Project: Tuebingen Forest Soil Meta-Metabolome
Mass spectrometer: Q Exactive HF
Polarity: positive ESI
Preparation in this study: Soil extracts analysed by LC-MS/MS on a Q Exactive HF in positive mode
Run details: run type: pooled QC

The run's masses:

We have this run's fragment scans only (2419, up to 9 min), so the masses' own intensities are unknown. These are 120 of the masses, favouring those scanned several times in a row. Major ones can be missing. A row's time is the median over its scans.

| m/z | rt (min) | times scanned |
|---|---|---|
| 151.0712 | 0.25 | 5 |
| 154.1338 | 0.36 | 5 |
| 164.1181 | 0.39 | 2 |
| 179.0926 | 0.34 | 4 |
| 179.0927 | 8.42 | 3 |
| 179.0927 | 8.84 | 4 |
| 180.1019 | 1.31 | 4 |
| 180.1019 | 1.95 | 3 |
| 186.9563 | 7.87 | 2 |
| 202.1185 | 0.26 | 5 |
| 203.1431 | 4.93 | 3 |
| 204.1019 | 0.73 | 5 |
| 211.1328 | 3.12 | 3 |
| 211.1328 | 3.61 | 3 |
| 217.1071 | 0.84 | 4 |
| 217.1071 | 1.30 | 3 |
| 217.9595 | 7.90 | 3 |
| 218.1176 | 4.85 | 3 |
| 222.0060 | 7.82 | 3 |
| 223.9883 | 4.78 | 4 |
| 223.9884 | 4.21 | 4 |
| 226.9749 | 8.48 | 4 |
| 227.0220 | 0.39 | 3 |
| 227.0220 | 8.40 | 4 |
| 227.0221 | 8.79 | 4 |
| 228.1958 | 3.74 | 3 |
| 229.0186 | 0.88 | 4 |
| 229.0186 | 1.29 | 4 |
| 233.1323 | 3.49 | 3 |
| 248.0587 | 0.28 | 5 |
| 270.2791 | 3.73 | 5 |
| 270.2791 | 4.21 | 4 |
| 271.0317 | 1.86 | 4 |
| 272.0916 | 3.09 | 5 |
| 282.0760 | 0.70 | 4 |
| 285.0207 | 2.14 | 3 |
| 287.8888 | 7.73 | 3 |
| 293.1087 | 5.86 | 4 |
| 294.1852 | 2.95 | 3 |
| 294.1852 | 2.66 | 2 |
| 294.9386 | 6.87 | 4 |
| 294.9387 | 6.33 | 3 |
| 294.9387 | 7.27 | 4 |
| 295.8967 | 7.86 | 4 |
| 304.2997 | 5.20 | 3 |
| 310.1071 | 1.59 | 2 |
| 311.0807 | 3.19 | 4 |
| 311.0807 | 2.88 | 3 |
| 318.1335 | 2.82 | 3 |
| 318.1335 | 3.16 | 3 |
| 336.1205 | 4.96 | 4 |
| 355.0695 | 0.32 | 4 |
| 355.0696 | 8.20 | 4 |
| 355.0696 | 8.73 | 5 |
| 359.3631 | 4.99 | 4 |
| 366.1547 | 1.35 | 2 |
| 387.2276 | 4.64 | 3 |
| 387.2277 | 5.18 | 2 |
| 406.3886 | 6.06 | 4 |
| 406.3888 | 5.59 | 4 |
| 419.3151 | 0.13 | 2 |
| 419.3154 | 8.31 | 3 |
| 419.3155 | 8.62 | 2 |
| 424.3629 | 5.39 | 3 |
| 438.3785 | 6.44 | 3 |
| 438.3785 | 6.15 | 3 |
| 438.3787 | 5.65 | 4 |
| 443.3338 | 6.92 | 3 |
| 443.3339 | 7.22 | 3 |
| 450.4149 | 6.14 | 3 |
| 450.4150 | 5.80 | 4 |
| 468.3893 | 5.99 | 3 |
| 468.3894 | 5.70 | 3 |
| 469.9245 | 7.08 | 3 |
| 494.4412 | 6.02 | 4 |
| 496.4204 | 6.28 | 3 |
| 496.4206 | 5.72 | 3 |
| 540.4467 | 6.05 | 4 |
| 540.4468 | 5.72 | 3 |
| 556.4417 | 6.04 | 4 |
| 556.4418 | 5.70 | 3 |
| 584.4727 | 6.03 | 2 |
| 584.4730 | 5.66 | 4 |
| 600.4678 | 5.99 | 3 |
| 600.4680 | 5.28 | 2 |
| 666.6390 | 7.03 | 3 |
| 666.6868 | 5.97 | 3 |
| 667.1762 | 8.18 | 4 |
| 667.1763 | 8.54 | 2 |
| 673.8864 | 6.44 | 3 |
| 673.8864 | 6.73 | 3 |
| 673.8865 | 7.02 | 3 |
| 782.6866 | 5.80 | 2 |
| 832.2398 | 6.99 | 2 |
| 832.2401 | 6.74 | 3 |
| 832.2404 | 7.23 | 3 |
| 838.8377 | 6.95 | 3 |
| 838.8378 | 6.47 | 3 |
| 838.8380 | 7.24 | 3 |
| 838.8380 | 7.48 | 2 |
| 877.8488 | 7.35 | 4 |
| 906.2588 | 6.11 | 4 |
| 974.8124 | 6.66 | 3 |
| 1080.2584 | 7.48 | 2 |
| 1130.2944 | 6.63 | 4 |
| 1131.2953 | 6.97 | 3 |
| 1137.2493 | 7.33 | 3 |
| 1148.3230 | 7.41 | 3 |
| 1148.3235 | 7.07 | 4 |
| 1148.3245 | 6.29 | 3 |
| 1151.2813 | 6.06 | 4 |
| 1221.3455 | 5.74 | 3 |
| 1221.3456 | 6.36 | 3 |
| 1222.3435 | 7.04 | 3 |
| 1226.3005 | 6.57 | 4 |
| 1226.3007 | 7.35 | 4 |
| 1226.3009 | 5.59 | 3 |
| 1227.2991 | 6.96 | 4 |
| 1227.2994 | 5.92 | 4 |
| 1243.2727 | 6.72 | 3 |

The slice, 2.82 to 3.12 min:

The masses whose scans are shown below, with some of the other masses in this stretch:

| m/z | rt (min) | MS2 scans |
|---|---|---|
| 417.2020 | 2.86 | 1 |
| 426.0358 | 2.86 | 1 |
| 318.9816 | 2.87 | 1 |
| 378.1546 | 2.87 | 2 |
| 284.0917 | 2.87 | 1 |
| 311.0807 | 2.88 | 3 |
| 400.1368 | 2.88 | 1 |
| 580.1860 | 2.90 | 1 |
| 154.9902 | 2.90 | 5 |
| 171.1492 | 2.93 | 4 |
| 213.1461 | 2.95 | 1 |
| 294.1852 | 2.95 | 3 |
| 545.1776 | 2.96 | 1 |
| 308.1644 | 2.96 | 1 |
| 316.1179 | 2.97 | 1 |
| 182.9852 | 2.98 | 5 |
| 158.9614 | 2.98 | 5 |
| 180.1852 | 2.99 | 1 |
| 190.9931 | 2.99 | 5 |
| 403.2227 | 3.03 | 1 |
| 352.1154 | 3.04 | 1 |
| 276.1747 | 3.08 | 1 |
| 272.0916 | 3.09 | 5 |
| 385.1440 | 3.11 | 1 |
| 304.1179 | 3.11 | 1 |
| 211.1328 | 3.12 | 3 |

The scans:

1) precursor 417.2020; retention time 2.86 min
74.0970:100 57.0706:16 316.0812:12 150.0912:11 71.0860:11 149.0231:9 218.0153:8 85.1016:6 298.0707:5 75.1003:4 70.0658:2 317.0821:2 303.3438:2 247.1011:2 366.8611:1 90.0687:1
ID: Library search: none. Formula: undetermined. Low-mass fragments fit 85.1016 C6H13+, 74.0970 C4H12N+, 71.0860 C5H11+.

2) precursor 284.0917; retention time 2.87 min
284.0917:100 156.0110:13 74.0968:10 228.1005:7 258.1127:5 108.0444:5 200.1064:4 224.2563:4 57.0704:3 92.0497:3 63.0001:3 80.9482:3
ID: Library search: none. Formula: undetermined. Low-mass fragments fit 108.0444 C6H6NO+, 92.0497 C6H6N+, 74.0968 C4H12N+, 57.0704 C4H9+.

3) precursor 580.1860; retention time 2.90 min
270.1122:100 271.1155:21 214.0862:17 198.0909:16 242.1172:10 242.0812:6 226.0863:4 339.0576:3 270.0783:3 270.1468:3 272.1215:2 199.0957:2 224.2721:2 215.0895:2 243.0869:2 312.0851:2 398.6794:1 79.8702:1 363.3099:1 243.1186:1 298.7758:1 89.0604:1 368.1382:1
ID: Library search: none. Formula: undetermined.

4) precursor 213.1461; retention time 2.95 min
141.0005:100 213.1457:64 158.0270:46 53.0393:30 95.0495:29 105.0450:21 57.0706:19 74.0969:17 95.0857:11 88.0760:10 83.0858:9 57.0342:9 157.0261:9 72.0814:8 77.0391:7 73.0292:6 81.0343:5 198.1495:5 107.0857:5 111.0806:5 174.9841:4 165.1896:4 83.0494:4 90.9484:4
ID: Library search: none. Formula: undetermined. Low-mass fragments fit 74.0969 C4H12N+.

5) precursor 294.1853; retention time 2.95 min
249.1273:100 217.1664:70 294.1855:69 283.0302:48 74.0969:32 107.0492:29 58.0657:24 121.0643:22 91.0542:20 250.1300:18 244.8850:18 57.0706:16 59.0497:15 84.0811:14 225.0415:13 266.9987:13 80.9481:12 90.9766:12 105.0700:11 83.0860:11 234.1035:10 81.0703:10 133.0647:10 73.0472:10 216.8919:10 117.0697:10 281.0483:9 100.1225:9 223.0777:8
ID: C20H24NO+; most likely C20H23NO as [M+H]+. No structure assigned. Estimated probability 0.70.
Ranked candidates for C20H23NO [M+H]+: dexnafenodone, CN(C)CCC1(c2ccccc2)CCc2ccccc2C1=O (0.24); CN(C)CCC=C1c2ccccc2CCc2cc(O)ccc21 (0.08); CN(C)CCCC=C1c2ccccc2COc2ccccc21 (in silico) (0.03); none of these (0.65)
Annotated peaks: 57.0706 C4H9+; 58.0657 C3H8N+; 59.0497 C3H7O+; 74.0969 C4H12N+; 81.0703 C6H9+; 83.0860 C6H11+; 84.0811 C5H10N+; 91.0542 C7H7+; 105.0700 C8H9+; 107.0492 C7H7O+; 117.0697 C9H9+; 121.0643 C8H9O+; 133.0647 C9H9O+; 249.1273 C18H17O+ (C2H7N lost); 294.1855 C20H24NO+ precursor

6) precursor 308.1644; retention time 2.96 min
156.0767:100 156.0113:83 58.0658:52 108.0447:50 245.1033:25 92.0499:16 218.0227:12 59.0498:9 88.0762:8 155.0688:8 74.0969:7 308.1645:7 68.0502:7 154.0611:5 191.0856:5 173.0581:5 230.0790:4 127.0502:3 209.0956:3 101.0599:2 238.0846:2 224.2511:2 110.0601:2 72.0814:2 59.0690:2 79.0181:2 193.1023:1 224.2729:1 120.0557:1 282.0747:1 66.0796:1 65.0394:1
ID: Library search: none. Formula: undetermined. Low-mass fragments fit 108.0447 C6H6NO+, 92.0499 C6H6N+, 88.0762 C4H10NO+, 74.0969 C4H12N+.

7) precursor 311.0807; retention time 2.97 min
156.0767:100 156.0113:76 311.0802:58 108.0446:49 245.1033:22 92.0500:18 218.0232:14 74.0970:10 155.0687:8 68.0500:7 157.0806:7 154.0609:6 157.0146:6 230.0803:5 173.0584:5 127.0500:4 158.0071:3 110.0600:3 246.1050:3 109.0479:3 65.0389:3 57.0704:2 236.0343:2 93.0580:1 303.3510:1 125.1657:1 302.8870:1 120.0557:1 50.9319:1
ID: [M+H]+ of C12H14N4O4S, probably Sulfadimethoxine, COc1cc(NS(=O)(=O)c2ccc(N)cc2)nc(OC)n1. Estimated probability 0.79. Likely class: Benzene and substituted derivatives.
Ranked candidates for C12H14N4O4S [M+H]+: Sulfadimethoxine, COc1cc(NS(=O)(=O)c2ccc(N)cc2)nc(OC)n1 (0.79); sulphamoprine, COc1cc(OC)nc(NS(=O)(=O)c2ccc(N)cc2)n1 (0.09); Sulfadoxine, COc1ncnc(NS(=O)(=O)c2ccc(N)cc2)c1OC (0.05); none of these (0.07)
Annotated peaks: 68.0500 C4H6N+; 92.0500 C6H6N+ (piece *c1ccc(N)cc1); 108.0446 C6H6NO+; 127.0500 C5H7N2O2+; 154.0609 C6H8N3O2+ (piece *Nc1cc(OC)nc(OC)n1); 156.0113 C6H6NO2S+ (piece *S(=O)(=O)c1ccc(N)cc1); 156.0767 C6H10N3O2+ (piece *Nc1cc(OC)nc(OC)n1); 218.0232 C6H8N3O4S+ (piece *S(=O)(=O)Nc1cc(OC)nc(OC)n1); 245.1033 C12H13N4O2+ (H2O2S lost); 311.0802 C12H15N4O4S+ precursor

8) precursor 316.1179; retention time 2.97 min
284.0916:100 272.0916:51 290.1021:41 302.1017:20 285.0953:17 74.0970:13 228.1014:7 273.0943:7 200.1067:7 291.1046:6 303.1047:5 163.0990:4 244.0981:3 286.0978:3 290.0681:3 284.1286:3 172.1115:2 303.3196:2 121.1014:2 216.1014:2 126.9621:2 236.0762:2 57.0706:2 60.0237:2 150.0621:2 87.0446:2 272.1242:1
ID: C17H18NO5+; most likely C17H17NO5 as [M+H]+. No structure assigned. Estimated probability 0.90.
Annotated peaks: 200.1067 C13H14NO+; 272.0916 C15H14NO4+ (C2H4O lost); 284.0916 C16H14NO4+ (CH4O lost); 290.1021 C15H16NO5+ (C2H2 lost)

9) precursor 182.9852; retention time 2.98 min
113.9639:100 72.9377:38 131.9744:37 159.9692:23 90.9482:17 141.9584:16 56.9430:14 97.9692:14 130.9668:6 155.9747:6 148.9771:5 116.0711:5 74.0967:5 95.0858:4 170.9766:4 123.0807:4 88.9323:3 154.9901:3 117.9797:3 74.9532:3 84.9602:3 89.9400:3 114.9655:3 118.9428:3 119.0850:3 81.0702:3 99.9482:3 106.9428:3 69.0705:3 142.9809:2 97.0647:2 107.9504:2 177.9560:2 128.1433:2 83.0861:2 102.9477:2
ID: Reads as inorganic or metal-containing ion. Estimated probability 0.80.

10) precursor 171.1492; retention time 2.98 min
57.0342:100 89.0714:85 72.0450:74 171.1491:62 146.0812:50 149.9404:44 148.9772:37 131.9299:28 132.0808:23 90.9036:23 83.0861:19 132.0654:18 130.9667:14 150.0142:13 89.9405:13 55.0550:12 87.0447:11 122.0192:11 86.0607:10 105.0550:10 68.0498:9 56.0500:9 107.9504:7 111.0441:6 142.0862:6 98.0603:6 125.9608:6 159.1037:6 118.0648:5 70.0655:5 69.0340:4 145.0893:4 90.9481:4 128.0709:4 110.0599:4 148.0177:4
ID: C9H19N2O+; most likely C9H18N2O as [M+H]+. No structure assigned. Estimated probability 0.81.
Annotated peaks: 55.0550 C4H7+; 56.0500 C3H6N+; 57.0342 C3H5O+; 68.0498 C4H6N+; 69.0340 C4H5O+; 70.0655 C4H8N+; 72.0450 C3H6NO+ (C6H13N lost); 83.0861 C6H11+ (C3H8N2O lost); 86.0607 C4H8NO+ (C5H11N lost); 89.0714 C3H9N2O+ (C6H10 lost); 98.0603 C5H8NO+ (C4H11N lost); 171.1491 C9H19N2O+ precursor

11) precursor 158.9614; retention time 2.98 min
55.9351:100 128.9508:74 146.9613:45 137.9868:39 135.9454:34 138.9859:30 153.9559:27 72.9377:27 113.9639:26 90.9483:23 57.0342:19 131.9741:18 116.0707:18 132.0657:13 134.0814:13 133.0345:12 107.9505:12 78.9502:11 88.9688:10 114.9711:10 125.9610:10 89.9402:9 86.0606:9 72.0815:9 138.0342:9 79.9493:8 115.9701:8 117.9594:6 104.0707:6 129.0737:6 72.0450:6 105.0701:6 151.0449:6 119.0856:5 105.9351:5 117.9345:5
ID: Reads as salt cluster ion. Estimated probability 0.80.

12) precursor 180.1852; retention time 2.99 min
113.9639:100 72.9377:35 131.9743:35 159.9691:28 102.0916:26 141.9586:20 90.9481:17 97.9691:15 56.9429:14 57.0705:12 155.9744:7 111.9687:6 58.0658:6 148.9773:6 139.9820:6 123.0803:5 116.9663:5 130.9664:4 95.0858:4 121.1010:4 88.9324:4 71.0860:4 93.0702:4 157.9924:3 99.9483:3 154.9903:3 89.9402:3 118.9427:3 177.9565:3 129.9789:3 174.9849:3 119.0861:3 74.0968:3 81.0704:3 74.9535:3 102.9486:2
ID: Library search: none. Formula: undetermined.

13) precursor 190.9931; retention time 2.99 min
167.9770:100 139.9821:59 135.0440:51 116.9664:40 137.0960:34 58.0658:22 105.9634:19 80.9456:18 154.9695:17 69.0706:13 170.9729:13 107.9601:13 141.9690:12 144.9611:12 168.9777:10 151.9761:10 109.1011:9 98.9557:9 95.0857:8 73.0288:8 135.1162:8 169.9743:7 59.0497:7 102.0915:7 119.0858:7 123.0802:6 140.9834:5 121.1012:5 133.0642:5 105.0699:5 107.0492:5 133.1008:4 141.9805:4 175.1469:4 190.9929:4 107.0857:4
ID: Reads as inorganic or metal-containing ion. Estimated probability 0.80.

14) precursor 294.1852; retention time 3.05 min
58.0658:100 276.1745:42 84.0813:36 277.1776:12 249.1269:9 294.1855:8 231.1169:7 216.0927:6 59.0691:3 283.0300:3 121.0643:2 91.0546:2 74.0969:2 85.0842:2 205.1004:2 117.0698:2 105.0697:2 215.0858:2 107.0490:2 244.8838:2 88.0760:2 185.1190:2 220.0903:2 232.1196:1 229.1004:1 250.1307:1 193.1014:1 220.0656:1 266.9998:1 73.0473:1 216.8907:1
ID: [M+H]+ of C20H23NO; best candidate, uncertain: E-10-Hydroxyamitriptyline, CN(C)CCC=C1c2ccccc2CC(O)c2ccccc21. Estimated probability 0.68.
Ranked candidates for C20H23NO [M+H]+: E-10-Hydroxyamitriptyline, CN(C)CCC=C1c2ccccc2CC(O)c2ccccc21 (0.68); CN(C)CCCC1(O)c2ccccc2C=Cc2ccccc21 (0.07); none of these (0.25)
Annotated peaks: 58.0658 C3H8N+; 84.0813 C5H10N+; 231.1169 C18H15+; 276.1745 C20H22N+ (H2O lost); 294.1855 C20H24NO+ precursor

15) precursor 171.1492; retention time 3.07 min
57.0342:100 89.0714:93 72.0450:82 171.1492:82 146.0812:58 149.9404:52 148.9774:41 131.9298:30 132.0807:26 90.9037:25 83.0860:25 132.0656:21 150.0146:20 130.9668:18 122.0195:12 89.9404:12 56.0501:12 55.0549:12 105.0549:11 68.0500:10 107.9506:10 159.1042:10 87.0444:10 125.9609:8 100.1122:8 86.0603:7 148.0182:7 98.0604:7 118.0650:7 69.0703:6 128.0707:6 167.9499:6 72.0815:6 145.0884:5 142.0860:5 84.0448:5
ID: C9H19N2O+; most likely C9H18N2O as [M+H]+. No structure assigned. Estimated probability 0.81.
Annotated peaks: 55.0549 C4H7+; 56.0501 C3H6N+; 57.0342 C3H5O+; 68.0500 C4H6N+; 69.0703 C5H9+; 72.0450 C3H6NO+ (C6H13N lost); 72.0815 C4H10N+ (C5H9NO lost); 83.0860 C6H11+ (C3H8N2O lost); 84.0448 C4H6NO+ (C5H13N lost); 86.0603 C4H8NO+ (C5H11N lost); 89.0714 C3H9N2O+ (C6H10 lost); 98.0604 C5H8NO+ (C4H11N lost); 100.1122 C6H14N+ (C3H5NO lost); 171.1492 C9H19N2O+ precursor

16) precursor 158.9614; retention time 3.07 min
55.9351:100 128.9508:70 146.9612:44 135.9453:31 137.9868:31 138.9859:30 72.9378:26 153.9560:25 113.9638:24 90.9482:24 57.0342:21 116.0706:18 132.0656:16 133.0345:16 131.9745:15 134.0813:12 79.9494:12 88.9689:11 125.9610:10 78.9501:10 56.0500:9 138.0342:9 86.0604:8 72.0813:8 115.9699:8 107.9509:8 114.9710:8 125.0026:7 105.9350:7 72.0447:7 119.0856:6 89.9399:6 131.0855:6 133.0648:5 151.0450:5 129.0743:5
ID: Reads as salt cluster ion. Estimated probability 0.80.

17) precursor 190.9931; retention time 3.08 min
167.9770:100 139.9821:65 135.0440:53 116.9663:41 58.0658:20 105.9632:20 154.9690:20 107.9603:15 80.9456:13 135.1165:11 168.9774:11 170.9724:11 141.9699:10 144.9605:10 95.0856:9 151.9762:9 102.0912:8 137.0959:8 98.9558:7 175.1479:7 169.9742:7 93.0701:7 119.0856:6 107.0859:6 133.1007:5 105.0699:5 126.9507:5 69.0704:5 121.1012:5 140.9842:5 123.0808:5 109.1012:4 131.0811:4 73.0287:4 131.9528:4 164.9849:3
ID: Reads as inorganic or metal-containing ion. Estimated probability 0.80.

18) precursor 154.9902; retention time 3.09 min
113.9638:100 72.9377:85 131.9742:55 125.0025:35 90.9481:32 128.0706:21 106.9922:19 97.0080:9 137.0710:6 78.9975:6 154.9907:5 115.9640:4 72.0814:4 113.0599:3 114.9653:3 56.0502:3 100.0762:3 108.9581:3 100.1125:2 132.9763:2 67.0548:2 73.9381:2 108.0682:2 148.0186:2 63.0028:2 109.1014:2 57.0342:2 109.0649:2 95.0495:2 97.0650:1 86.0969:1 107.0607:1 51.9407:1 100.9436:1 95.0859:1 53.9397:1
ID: Likely iron adduct ion: FeC4H7N2O+. Estimated probability 0.90.

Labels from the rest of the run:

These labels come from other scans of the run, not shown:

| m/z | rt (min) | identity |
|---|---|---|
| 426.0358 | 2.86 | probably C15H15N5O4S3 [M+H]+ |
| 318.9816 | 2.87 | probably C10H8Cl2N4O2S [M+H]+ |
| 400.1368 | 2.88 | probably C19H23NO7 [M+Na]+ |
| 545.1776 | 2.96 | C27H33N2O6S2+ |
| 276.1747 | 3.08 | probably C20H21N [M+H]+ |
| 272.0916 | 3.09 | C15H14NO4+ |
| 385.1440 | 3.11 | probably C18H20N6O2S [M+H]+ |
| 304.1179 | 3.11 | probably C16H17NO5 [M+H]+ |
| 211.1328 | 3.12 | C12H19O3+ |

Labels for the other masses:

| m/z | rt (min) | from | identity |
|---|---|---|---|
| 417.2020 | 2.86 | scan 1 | unknown |
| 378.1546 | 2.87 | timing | probably [M+H]+ of the molecule that gives 400.1368 (C19H23NO7) |
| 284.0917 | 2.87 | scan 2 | unknown |
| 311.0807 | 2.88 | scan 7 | likely Sulfadimethoxine, C12H14N4O4S [M+H]+, often an added standard |
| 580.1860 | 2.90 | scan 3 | unknown |
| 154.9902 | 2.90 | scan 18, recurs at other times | probably an iron adduct ion (perhaps background, or a peak's tail) |
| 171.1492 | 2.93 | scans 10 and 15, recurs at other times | probably C9H18N2O [M+H]+ (perhaps background, or a peak's tail) |
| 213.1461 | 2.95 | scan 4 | unknown |
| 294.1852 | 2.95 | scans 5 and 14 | tentatively E-10-Hydroxyamitriptyline, C20H23NO [M+H]+ |
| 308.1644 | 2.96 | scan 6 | unknown |
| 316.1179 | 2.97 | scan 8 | probably C17H17NO5 [M+H]+ |
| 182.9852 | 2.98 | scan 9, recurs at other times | probably an inorganic or metal-containing ion (perhaps background, or a peak's tail) |
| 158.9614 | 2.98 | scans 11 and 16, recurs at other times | probably a salt cluster ion (perhaps background, or a peak's tail) |
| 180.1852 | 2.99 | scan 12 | unknown |
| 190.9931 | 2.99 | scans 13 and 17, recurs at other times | probably an inorganic or metal-containing ion (perhaps background, or a peak's tail) |
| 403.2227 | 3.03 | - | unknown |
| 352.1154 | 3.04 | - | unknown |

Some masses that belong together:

- At 2.88 min, 2 masses probably come from one molecule, C19H23NO7: 400.1368 [M+Na]+ and 378.1546 [M+H]+.